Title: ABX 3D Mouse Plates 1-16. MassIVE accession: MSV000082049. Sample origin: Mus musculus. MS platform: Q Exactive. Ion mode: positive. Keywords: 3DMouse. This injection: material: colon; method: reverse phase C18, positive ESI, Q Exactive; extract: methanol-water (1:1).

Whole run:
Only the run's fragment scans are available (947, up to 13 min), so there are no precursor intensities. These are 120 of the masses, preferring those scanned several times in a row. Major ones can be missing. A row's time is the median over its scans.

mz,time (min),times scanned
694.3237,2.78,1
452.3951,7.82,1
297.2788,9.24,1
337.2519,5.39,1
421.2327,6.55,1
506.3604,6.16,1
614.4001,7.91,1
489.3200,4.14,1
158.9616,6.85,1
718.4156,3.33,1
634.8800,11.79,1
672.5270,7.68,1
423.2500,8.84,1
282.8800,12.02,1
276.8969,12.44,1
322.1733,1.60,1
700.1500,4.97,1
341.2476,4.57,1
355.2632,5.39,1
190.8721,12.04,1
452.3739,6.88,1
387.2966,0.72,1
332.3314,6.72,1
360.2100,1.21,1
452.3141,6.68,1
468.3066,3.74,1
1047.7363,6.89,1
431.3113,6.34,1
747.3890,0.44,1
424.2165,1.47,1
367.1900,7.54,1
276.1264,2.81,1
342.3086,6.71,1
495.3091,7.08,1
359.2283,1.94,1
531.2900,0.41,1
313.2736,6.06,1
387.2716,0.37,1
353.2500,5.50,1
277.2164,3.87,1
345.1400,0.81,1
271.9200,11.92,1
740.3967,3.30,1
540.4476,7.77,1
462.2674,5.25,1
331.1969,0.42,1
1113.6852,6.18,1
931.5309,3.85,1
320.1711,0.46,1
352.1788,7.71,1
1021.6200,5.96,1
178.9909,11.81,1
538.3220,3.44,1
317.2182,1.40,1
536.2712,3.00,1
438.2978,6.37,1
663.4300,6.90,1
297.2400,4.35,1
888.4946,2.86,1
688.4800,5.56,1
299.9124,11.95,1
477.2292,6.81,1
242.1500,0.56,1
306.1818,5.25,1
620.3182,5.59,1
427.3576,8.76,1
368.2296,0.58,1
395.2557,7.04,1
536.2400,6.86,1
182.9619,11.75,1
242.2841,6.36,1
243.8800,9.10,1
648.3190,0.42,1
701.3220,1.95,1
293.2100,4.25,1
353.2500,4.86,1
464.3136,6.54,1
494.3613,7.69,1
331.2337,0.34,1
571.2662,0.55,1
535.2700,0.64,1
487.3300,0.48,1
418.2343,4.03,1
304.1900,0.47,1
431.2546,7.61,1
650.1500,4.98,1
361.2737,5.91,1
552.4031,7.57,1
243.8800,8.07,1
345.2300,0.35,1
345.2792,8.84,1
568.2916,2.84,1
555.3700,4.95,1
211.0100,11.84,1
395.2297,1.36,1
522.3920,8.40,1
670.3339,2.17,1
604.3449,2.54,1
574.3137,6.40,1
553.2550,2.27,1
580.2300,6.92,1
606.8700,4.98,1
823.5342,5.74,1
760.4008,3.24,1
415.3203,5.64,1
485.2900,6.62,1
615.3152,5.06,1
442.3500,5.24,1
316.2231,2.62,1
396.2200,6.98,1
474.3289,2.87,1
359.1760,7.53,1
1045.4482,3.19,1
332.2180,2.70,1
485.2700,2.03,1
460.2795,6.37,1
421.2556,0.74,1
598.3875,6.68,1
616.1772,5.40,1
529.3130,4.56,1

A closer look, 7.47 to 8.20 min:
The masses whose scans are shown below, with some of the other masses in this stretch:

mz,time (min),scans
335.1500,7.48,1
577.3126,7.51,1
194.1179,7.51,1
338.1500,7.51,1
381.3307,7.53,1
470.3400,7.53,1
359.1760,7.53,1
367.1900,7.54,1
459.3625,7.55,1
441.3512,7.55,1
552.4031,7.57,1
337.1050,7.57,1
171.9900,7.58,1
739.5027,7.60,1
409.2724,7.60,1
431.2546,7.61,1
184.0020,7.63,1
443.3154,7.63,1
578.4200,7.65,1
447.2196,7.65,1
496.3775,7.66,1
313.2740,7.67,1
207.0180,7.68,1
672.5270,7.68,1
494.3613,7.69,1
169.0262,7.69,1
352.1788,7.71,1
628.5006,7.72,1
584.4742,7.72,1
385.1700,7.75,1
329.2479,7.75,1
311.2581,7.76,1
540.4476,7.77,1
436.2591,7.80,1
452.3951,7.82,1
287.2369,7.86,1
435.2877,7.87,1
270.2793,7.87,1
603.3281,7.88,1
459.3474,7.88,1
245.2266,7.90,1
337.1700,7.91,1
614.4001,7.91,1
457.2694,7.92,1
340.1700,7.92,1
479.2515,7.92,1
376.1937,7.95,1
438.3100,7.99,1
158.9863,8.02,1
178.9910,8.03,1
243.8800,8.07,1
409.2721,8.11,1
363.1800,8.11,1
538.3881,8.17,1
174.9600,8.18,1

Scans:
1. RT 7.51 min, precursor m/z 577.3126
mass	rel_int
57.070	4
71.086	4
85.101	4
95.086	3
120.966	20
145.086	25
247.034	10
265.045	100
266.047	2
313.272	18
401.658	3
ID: Best ion formula, uncertain: C26H51NaO10P+.
Assigned peaks: 145.086 = C7H13O3+; 247.034 = C7H13NaO6P+; 265.045 = C7H15NaO7P+

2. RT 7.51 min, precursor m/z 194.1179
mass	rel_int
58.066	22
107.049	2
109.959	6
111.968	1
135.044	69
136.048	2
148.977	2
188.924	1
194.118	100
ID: [M]+ of C11H16NO2; best candidate, uncertain: (4-carboxyphenyl)methyl-trimethylazanium, C[N+](C)(C)Cc1ccc(C(=O)O)cc1. Estimated probability 0.57.
Assigned peaks: 58.066 = C3H8N+ (loss of C8H8O2); 135.044 = C8H7O2+ (loss of C3H9N); 194.118 = precursor
Possible structures for C11H16NO2 [M]+ (probability): (4-carboxyphenyl)methyl-trimethylazanium, C[N+](C)(C)Cc1ccc(C(=O)O)cc1 0.57; (3-carboxyphenyl)methyl-trimethylazanium, C[N+](C)(C)Cc1cccc(C(=O)O)c1 0.06; something else 0.37

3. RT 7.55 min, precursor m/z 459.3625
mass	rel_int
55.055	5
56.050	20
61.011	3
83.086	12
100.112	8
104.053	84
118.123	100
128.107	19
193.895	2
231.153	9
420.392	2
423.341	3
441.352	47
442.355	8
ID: C25H51N2O3S+; most likely C25H50N2O3S as [M+H]+. No structure assigned. Estimated probability 0.86. Likely class: Carboxylic acids and derivatives.
Assigned peaks: 55.055 = C4H7+; 56.050 = C3H6N+; 83.086 = C6H11+; 100.112 = C6H14N+; 104.053 = C4H10NS+; 118.123 = C6H16NO+; 128.107 = C7H14NO+; 231.153 = C11H23N2OS+; 441.352 = C25H49N2O2S+ (loss of H2O)
Possible structures for C25H50N2O3S [M+H]+ (probability): CCCCCCCCCCCCCC(=O)NC(CCSC)C(=O)NC(CO)CC(C)C (in silico) 0.10; something else 0.90

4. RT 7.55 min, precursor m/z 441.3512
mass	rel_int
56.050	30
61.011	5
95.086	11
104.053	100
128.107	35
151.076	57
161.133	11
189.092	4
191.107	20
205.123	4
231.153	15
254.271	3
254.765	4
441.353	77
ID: Elutes with scan 3, and the two masses fit one molecule, C25H50N2O3S, as [M+H]+ there and [M+H-H2O]+ here. So this ion is probably C25H49N2O2S+.
Assigned peaks: 56.050 = C3H6N+; 61.011 = C2H5S+; 95.086 = C7H11+; 104.053 = C4H10NS+; 128.107 = C7H14NO+; 151.076 = C9H11O2+; 161.133 = C12H17+; 189.092 = C12H13O2+; 191.107 = C12H15O2+; 231.153 = C11H23N2OS+; 441.353 = precursor

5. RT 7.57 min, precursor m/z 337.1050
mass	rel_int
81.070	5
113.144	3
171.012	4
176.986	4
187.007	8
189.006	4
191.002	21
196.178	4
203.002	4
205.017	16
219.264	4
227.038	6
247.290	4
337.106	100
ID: Best ion formula, uncertain: C18H18NaO5+. A better scan would help confirm this.

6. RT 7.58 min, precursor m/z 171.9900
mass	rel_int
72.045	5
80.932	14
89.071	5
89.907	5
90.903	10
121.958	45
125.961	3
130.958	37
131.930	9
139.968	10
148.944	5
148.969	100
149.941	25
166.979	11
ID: Reads as inorganic or metal-containing ion. Estimated probability 0.80.

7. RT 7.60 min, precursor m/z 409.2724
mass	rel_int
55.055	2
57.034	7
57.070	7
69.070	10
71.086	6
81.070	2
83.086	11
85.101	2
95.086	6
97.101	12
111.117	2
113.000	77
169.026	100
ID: C20H42O6P+; most likely C20H41O6P as [M+H]+. No structure assigned. Estimated probability 0.90.
Assigned peaks: 57.034 = C3H5O+; 57.070 = C4H9+; 69.070 = C5H9+; 71.086 = C5H11+; 83.086 = C6H11+; 95.086 = C7H11+; 97.101 = C7H13+; 113.000 = CH6O4P+; 169.026 = C4H10O5P+
Possible structures for C20H41O6P [M+H]+ (probability): CCCCCCCCCCCCCCCC1OCC(COP(=O)(O)OC)O1 (in silico) 0.19; something else 0.81

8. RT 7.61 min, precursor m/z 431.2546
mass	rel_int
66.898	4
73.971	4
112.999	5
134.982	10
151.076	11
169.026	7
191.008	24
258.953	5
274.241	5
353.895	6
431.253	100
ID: Appears at about the same time as scan 7, and together they fit one molecule, C20H41O6P, as [M+H]+ there and [M+Na]+ here. From this scan alone: Best ion formula, uncertain: C24H35N2O5+. A better scan would help confirm this.

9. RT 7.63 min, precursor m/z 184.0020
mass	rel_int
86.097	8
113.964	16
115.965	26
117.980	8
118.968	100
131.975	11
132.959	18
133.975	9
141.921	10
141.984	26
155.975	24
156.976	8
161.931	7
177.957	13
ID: Reads as inorganic or metal-containing ion. Estimated probability 0.80.

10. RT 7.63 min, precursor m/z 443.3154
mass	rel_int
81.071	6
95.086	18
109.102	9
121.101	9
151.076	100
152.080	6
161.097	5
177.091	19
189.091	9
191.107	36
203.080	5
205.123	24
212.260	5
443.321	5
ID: Composition C28H43O4+; not identified further. Estimated probability 1.00.
Assigned peaks: 81.071 = C6H9+; 95.086 = C7H11+; 109.102 = C8H13+; 121.101 = C9H13+; 151.076 = C9H11O2+; 161.097 = C11H13O+; 177.091 = C11H13O2+; 189.091 = C12H13O2+; 191.107 = C12H15O2+; 205.123 = C13H17O2+; 443.321 = precursor

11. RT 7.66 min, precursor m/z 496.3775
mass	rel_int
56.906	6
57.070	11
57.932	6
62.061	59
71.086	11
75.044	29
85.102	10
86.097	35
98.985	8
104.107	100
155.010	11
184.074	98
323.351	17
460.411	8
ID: A weak lead: LPC O-17:0, C25H54NO6P, [M+H]+. Estimated probability 0.57.
Assigned peaks: 57.070 = C4H9+; 62.061 = C2H8NO+; 71.086 = C5H11+; 75.044 = C3H7O2+; 85.102 = C6H13+; 86.097 = C5H12N+; 98.985 = H4O4P+; 104.107 = C5H14NO+; 155.010 = C3H8O5P+; 184.074 = C5H15NO4P+

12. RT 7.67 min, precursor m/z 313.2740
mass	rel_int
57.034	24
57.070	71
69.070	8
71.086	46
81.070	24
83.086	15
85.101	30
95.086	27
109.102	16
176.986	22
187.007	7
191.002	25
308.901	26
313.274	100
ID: Probably MG 16:0, C19H38O4, as [M+H-H2O]+. Estimated probability 0.80.
Assigned peaks: 57.034 = C3H5O+; 57.070 = C4H9+; 69.070 = C5H9+; 71.086 = C5H11+; 81.070 = C6H9+; 83.086 = C6H11+; 85.101 = C6H13+; 95.086 = C7H11+; 109.102 = C8H13+; 313.274 = precursor

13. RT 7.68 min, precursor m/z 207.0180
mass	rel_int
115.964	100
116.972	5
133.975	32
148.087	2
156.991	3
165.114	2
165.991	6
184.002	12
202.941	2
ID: Reads as inorganic or metal-containing ion. A better scan would help confirm this. Estimated probability 0.71.

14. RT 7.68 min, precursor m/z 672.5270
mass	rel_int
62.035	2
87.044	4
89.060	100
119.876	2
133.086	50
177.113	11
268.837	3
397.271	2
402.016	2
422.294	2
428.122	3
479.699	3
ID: C34H74NO11+; most likely C34H70O11 as [M+NH4]+. No structure assigned. Estimated probability 0.89. Likely class: Organooxygen compounds.
Assigned peaks: 87.044 = C4H7O2+; 89.060 = C4H9O2+; 133.086 = C6H13O3+; 177.113 = C8H17O4+
Possible structures for C34H70O11 [M+NH4]+ (probability): CCCCCCCCCCCCCCOCCOCCOCCOCCOCCOCCOCCOCCOCCOCCO 0.28; CCCCCCCCCCCCC(C)OCCOCCOCCOCCOCCOCCOCCOCCOCCOCCO (in silico) 0.05; something else 0.67

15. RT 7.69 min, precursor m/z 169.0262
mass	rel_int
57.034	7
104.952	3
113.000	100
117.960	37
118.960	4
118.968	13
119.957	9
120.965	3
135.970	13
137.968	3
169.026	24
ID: C4H10O5P+; most likely C4H9O5P as [M+H]+. No structure assigned. Estimated probability 0.84. Likely class: Organic phosphoric acids and derivatives. A better scan would help confirm this.
Assigned peaks: 57.034 = C3H5O+ (loss of CH5O4P); 113.000 = CH6O4P+ (loss of C3H4O); 169.026 = precursor
Possible structures for C4H9O5P [M+H]+ (probability): methyl oxiran-2-ylmethyl hydrogen phosphate, COP(=O)(O)OCC1CO1 0.12; COP1(=O)OCC(O)CO1 0.03; something else 0.85

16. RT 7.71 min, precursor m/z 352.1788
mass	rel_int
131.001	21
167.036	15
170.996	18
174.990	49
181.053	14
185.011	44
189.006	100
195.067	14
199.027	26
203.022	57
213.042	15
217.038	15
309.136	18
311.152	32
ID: Reads as metal adduct ion. Estimated probability 0.76.

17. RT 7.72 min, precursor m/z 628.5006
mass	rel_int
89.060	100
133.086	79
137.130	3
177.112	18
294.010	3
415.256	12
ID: Tentatively CCCCCCCCCCCCCCOCCOCCOCCOCCOCCOCCOCCOCCOCCO or a related isomer (C32H66O10, [M+NH4]+). Estimated probability 0.66. Likely class: Organooxygen compounds.
Assigned peaks: 89.060 = C4H9O2+; 133.086 = C6H13O3+; 177.112 = C8H17O4+; 415.256 = C18H39O10+

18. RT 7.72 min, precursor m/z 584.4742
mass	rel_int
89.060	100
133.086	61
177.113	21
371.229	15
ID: Tentatively CCCCCCCCCCCCCCOCCOCCOCCOCCOCCOCCOCCOCCO or a related isomer (C30H62O9, [M+NH4]+). Estimated probability 0.60. Likely class: Organooxygen compounds.
Assigned peaks: 89.060 = C4H9O2+; 133.086 = C6H13O3+; 177.113 = C8H17O4+; 371.229 = C16H35O9+

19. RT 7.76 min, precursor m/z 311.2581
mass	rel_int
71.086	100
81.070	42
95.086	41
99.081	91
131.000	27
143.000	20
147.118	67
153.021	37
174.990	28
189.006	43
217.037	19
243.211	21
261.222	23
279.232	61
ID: A weak lead: FA 18:2;O methyl ester, C19H34O3, [M+H]+. Estimated probability 0.66.
Assigned peaks: 71.086 = C5H11+; 81.070 = C6H9+; 95.086 = C7H11+; 99.081 = C6H11O+; 147.118 = C11H15+; 243.211 = C18H27+; 261.222 = C18H29O+; 279.232 = C18H31O2+ (loss of CH4O)

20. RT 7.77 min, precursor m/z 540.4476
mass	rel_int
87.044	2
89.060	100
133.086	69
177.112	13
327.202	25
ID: Tentatively CCCCCCCCCCCCCCOCCOCCOCCOCCOCCOCCOCCO or a related isomer (C28H58O8, [M+NH4]+). Estimated probability 0.61. Likely class: Organooxygen compounds.
Assigned peaks: 327.202 = C14H31O8+

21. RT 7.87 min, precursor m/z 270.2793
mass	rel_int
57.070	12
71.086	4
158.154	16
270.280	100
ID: C17H36NO+; most likely C17H35NO as [M+H]+. No structure assigned. Estimated probability 0.97.
Assigned peaks: 57.070 = C4H9+; 71.086 = C5H11+ (loss of C12H25NO); 158.154 = C9H20NO+ (loss of C8H16); 270.280 = precursor
Possible structures for C17H35NO [M+H]+ (probability): N,N-bis(2-ethylhexyl)formamide, CCCCC(CC)CN(C=O)CC(CC)CCCC 0.28; N,N-dioctylformamide, CCCCCCCCN(C=O)CCCCCCCC 0.06; N-octylnonanamide, CCCCCCCCNC(=O)CCCCCCCC 0.04; something else 0.62

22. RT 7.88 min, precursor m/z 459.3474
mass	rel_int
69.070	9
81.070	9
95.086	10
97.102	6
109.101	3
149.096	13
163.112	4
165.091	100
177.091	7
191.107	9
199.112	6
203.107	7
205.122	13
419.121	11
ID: Composition C29H47O4+; not identified further. Estimated probability 1.00. Likely class: Prenol lipids.
Assigned peaks: 69.070 = C5H9+; 81.070 = C6H9+; 95.086 = C7H11+; 97.102 = C7H13+; 149.096 = C10H13O+; 165.091 = C10H13O2+; 177.091 = C11H13O2+; 191.107 = C12H15O2+; 199.112 = C14H15O+; 203.107 = C13H15O2+; 205.122 = C13H17O2+

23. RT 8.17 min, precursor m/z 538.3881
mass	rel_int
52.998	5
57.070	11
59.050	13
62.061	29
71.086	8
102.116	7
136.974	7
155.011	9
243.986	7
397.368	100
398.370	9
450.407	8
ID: [M+H]+ of LPE 22:0, C27H56NO7P (rule-based lipid annotation). The spectrum gives chain length, not branching or attachment site.
Assigned peaks: 57.070 = C4H9+; 59.050 = C3H7O+; 62.061 = C2H8NO+; 71.086 = C5H11+; 155.011 = C3H8O5P+; 397.368 = C25H49O3+ (loss of C2H8NO4P); 450.407 = C25H57NO3P+ (loss of C2O4)

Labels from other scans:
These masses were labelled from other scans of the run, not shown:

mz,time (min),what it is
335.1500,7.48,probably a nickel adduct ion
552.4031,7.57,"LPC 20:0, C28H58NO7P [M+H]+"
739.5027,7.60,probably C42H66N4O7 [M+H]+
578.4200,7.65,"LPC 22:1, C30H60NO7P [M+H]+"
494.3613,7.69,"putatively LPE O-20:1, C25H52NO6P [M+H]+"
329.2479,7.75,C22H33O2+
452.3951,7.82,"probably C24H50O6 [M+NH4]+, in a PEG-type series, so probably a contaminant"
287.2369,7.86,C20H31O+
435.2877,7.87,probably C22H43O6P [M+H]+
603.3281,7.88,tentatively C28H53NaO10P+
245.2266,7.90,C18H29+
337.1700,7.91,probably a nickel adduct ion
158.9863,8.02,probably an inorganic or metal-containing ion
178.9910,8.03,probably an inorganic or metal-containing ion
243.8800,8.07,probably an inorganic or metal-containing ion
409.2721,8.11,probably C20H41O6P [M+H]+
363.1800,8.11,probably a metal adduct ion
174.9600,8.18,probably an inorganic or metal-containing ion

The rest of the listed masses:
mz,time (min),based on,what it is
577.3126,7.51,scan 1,tentatively C26H51NaO10P+
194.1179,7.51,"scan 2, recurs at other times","tentatively (4-carboxyphenyl)methyl-trimethylazanium, C11H16NO2 [M]+, usually a lab contaminant (perhaps background, or a peak's tail)"
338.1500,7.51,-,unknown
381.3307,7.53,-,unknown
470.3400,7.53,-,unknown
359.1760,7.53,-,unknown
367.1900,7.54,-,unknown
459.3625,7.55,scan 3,probably C25H50N2O3S [M+H]+
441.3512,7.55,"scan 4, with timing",probably [M+H-H2O]+ of the molecule that gives 459.3625 (C25H50N2O3S)
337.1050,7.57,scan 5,tentatively C18H18NaO5+
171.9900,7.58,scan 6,probably an inorganic or metal-containing ion
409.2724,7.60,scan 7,probably C20H41O6P [M+H]+
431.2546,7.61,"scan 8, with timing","tentatively C24H35N2O5+, though it may just be [M+Na]+ of the molecule that gives 409.2724 (C20H41O6P)"
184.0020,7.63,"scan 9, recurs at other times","probably an inorganic or metal-containing ion (perhaps background, or a peak's tail)"
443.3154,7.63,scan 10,C28H43O4+
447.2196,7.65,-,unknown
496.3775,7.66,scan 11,"tentatively LPC O-17:0, C25H54NO6P [M+H]+"
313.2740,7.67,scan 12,"likely MG 16:0, C19H38O4 [M+H-H2O]+"
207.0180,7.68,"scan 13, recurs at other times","probably an inorganic or metal-containing ion (perhaps background, or a peak's tail)"
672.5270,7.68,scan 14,"probably C34H70O11 [M+NH4]+, in a PEG-type series, so probably a contaminant"
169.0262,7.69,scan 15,probably C4H9O5P [M+H]+
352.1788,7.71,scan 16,probably a metal adduct ion
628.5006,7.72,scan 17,"tentatively CCCCCCCCCCCCCCOCCOCCOCCOCCOCCOCCOCCOCCOCCO or an isomer, C32H66O10 [M+NH4]+, usually a lab contaminant"
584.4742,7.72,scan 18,"tentatively CCCCCCCCCCCCCCOCCOCCOCCOCCOCCOCCOCCOCCO or an isomer, C30H62O9 [M+NH4]+, usually a lab contaminant"
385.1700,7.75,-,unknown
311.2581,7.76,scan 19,"tentatively FA 18:2;O methyl ester, C19H34O3 [M+H]+"
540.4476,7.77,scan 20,"tentatively CCCCCCCCCCCCCCOCCOCCOCCOCCOCCOCCOCCO or an isomer, C28H58O8 [M+NH4]+, usually a lab contaminant"
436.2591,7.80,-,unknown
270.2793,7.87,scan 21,probably C17H35NO [M+H]+
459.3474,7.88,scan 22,C29H47O4+
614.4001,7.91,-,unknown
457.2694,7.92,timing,probably [M+Na]+ of the molecule that gives 435.2877 (C22H43O6P)
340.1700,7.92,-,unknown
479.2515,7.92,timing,probably [M+2Na-H]+ of the molecule that gives 435.2877 (C22H43O6P)
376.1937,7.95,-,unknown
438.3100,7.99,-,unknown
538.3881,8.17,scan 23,"LPE 22:0, C27H56NO7P [M+H]+"

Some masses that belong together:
- At 7.55 min, 2 masses probably come from one molecule, C25H50N2O3S: 459.3625 [M+H]+ and 441.3512 [M+H-H2O]+.
- At 7.87 min, 3 masses probably come from one molecule, C22H43O6P: 435.2877 [M+H]+, 457.2694 [M+Na]+ and 479.2515 [M+2Na-H]+.